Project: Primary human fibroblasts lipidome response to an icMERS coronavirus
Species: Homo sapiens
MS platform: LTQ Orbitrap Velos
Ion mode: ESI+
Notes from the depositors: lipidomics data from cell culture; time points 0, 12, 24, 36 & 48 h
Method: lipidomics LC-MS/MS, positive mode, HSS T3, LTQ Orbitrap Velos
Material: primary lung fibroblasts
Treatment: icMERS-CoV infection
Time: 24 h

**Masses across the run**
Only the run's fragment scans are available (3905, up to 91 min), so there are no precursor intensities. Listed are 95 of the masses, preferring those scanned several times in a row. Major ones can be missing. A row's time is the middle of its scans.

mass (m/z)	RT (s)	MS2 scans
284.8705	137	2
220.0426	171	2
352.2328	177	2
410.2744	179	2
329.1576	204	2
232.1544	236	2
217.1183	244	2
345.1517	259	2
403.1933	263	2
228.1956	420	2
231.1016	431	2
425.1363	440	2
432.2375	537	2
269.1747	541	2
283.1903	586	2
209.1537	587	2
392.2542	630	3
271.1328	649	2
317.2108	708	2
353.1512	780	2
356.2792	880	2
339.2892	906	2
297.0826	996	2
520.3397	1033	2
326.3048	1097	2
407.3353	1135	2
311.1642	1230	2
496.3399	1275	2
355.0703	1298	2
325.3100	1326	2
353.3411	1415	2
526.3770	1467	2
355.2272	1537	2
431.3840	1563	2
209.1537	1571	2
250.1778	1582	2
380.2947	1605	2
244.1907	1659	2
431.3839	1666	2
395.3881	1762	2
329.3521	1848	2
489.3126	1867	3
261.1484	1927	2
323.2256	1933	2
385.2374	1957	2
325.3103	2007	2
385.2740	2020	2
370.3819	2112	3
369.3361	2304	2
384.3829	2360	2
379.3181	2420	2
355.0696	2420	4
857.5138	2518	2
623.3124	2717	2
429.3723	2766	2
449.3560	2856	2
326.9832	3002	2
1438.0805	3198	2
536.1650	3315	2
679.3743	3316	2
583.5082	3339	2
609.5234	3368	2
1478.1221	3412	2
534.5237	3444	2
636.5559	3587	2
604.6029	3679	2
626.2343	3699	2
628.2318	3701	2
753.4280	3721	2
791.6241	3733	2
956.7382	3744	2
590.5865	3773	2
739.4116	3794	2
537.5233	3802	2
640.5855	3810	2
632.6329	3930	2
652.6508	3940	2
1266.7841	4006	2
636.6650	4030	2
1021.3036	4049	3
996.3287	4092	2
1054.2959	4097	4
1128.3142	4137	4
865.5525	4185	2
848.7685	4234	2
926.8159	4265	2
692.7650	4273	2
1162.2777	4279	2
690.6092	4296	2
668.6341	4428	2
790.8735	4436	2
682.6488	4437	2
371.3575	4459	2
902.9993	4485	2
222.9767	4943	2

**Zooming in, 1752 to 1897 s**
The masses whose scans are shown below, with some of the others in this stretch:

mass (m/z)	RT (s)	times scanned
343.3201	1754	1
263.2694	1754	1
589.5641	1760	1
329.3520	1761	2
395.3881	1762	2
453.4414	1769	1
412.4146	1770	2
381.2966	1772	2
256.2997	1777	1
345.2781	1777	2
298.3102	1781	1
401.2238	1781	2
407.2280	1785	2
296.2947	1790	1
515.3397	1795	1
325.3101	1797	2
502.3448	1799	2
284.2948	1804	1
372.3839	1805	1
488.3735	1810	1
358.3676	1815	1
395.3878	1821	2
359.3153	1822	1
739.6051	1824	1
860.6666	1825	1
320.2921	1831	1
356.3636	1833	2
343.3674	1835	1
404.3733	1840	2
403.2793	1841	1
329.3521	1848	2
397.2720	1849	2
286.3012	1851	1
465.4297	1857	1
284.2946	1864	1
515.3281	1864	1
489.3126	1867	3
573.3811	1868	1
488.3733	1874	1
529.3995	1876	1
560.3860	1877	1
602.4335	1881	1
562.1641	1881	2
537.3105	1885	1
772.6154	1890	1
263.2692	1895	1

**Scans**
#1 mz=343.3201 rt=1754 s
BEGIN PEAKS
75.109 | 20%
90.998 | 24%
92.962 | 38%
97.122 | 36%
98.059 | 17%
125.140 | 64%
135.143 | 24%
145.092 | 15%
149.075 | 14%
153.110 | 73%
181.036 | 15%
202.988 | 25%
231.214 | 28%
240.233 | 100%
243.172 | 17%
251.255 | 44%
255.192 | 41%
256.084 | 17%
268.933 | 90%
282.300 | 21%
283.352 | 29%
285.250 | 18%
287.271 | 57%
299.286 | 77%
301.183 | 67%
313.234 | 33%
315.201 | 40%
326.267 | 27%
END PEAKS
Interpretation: Tentative composition C21H43O3+. A better scan would help confirm this. Much of the strong signal is not assigned to this ion.

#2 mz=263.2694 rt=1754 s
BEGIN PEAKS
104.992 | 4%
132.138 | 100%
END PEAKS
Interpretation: Tentative composition C14H35N2O2+.
Annotated peaks: 132.138 C7H18NO+ (C7H17NO lost)

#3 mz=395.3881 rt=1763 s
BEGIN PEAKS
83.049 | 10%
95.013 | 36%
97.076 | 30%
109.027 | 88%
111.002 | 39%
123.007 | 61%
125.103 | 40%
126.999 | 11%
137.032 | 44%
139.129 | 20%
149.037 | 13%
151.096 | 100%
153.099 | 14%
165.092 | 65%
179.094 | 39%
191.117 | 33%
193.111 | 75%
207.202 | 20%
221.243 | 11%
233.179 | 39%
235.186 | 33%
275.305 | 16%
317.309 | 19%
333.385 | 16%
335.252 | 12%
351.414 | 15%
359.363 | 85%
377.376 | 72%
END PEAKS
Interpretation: Composition C26H51O2+; not identified further. A better scan would help confirm this. Much of the strong signal is not assigned to this ion.

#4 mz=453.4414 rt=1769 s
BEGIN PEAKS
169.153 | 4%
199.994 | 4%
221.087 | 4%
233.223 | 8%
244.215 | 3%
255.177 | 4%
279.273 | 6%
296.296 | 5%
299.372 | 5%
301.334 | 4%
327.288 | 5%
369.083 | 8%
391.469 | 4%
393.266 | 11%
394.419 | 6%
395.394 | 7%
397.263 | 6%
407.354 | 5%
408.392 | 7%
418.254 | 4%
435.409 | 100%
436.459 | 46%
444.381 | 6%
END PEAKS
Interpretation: Composition C28H57N2O2+; not identified further. A better scan would help confirm this.

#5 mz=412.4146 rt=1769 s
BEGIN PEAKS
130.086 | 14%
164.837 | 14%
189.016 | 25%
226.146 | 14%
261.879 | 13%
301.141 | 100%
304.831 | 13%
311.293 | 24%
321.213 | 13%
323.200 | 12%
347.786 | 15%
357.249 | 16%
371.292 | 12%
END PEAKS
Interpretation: Tentative composition C26H54NO2+. Much of the strong signal is not assigned to this ion.

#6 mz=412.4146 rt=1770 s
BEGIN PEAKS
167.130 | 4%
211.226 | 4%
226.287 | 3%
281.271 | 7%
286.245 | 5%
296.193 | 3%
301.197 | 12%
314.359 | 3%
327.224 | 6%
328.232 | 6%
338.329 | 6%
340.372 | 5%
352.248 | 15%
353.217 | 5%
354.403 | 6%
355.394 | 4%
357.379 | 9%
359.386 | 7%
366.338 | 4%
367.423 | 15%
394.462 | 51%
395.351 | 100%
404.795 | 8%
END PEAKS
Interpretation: Tentative composition C26H54NO2+. Much of the strong signal is not assigned to this ion.

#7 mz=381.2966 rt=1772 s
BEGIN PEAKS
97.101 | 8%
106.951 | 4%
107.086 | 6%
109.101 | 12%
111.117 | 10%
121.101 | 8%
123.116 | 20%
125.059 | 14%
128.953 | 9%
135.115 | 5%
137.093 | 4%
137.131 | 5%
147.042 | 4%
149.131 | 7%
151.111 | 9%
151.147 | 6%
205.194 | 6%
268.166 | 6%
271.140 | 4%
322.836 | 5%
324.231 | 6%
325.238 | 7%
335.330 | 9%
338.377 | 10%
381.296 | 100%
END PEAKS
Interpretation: Tentative composition C21H42NaO4+. A better scan would help confirm this.
Annotated peaks: 97.101 C7H13+; 107.086 C8H11+; 109.101 C8H13+; 111.117 C8H15+; 121.101 C9H13+; 123.116 C9H15+; 125.059 C7H9O2+; 151.111 C10H15O+; 151.147 C11H19+; 381.296 C21H42NaO4+ (precursor)

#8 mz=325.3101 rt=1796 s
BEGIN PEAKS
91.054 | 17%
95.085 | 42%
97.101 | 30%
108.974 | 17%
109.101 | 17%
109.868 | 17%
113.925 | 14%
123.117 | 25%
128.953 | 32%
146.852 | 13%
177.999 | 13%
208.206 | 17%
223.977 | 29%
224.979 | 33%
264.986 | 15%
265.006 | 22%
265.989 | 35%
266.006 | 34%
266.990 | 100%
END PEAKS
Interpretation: Composition C21H41O2+; not identified further. A better scan would help confirm this.

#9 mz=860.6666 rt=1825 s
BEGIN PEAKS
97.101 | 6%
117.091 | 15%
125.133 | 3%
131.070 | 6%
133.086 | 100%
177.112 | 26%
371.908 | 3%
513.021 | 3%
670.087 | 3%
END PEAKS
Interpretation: Ion C44H94NO14+, likely [M+NH4]+ of C44H90O14; structure open.
Chance of each structure for C44H90O14 [M+NH4]+: CCCCCCCCCCCCCCCCCCOCCOCCOCCOCCOCCOCCOCCOCCOCCOCCOCCOCCOCCO 52%; none of these 48%
Annotated peaks: 97.101 C7H13+; 117.091 C6H13O2+; 131.070 C6H11O3+; 133.086 C6H13O3+; 177.112 C8H17O4+

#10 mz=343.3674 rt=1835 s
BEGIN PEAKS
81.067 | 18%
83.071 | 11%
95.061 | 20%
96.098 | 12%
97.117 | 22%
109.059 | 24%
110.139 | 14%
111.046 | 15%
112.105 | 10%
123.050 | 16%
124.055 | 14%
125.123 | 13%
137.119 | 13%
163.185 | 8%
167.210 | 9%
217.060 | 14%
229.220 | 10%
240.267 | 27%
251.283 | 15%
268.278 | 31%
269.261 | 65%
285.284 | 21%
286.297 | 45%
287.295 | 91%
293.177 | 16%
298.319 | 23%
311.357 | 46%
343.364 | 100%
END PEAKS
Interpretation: Small ions: 95.061 C5H7N2+.

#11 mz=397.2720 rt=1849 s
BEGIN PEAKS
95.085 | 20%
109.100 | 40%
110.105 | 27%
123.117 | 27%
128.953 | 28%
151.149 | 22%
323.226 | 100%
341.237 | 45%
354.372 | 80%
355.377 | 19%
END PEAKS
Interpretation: Small ions: 123.117 C9H15+, 95.085 C7H11+.

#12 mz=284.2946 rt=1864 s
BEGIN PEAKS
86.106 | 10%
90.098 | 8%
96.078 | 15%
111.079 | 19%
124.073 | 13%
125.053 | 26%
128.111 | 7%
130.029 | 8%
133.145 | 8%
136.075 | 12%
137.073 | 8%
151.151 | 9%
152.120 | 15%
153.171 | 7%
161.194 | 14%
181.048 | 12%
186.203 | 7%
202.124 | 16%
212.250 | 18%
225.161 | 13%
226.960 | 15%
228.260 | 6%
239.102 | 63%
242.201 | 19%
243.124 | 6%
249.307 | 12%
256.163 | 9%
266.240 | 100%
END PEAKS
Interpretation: Tentative composition C18H38NO+. Much of the strong signal is not assigned to this ion.

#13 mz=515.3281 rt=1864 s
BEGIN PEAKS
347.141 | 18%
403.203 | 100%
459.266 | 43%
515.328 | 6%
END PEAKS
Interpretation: Ion C31H48O4P+, likely [M+H]+ of C31H47O4P; structure open.
Annotated peaks: 347.141 C19H24O4P+ (C12H24 lost); 403.203 C23H32O4P+ (C8H16 lost); 459.266 C27H40O4P+ (C4H8 lost); 515.328 C31H48O4P+ (precursor)

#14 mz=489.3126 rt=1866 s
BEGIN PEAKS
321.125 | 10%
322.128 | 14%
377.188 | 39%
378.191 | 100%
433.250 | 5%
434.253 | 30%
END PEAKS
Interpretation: Composition C29H46O4P+; not identified further. A better scan would help confirm this. Much of the strong signal is not assigned to this ion.

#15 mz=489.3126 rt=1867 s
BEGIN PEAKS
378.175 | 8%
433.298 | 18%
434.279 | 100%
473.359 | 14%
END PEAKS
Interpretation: Composition C29H46O4P+; not identified further. A better scan would help confirm this.

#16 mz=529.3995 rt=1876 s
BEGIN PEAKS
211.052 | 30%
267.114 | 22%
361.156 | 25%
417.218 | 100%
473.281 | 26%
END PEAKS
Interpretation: Composition C32H53N2O4+; not identified further. This ion alone may not settle the call. Much of the strong signal is not assigned to this ion.

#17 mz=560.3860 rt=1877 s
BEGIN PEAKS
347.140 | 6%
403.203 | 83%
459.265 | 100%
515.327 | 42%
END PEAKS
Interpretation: Mass differences fit C2H7N to 515.327. Formula candidates: C33H55NO4P+ 0.27.

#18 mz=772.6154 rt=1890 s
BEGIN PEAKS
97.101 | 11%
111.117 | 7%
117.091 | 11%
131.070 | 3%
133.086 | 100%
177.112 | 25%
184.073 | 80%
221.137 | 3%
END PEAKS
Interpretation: Small ions: 133.086 C6H13O3+, 117.091 C6H13O2+, 111.117 C8H15+, 97.101 C7H13+. Possible markers: 133.086 (polyethylene glycol unit).

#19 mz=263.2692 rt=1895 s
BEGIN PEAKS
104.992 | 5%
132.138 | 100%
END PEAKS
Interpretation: Tentative composition C14H35N2O2+.
Annotated peaks: 132.138 C7H18NO+ (C7H17NO lost)

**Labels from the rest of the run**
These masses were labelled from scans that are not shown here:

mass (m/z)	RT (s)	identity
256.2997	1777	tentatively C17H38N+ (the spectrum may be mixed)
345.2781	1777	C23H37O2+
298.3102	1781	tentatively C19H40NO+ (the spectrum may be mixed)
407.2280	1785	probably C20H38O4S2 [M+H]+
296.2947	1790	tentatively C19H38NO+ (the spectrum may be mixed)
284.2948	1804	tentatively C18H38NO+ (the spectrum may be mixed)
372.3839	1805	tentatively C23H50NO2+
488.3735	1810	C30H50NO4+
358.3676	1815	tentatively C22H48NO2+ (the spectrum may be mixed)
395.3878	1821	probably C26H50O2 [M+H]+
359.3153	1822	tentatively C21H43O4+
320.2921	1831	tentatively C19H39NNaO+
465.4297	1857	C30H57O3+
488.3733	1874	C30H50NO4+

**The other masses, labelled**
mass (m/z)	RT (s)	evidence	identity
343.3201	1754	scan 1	tentatively C21H43O3+ (the spectrum may be mixed)
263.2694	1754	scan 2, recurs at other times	tentatively C14H35N2O2+ (perhaps background, or a peak's tail)
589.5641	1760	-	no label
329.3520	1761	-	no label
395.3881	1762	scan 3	probably C26H51O2+ (the spectrum may be mixed)
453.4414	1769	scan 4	probably C28H57N2O2+
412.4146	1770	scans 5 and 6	tentatively C26H54NO2+ (the spectrum may be mixed)
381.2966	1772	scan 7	tentatively C21H42NaO4+
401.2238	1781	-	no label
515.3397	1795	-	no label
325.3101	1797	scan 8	probably C21H41O2+
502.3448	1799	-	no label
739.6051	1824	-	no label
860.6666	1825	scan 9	probably C44H90O14 [M+NH4]+
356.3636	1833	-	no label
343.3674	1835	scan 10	no label
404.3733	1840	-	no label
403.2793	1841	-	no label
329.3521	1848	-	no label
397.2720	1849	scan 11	no label
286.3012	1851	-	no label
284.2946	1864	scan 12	tentatively C18H38NO+ (the spectrum may be mixed)
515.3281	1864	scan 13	probably C31H47O4P [M+H]+
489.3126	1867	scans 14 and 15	probably C29H46O4P+ (the spectrum may be mixed)
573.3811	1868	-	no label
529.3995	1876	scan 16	probably C32H53N2O4+ (the spectrum may be mixed)
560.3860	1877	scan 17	no label
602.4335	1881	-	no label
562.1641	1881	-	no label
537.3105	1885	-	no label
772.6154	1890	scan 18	no label
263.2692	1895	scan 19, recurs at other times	tentatively C14H35N2O2+ (perhaps background, or a peak's tail)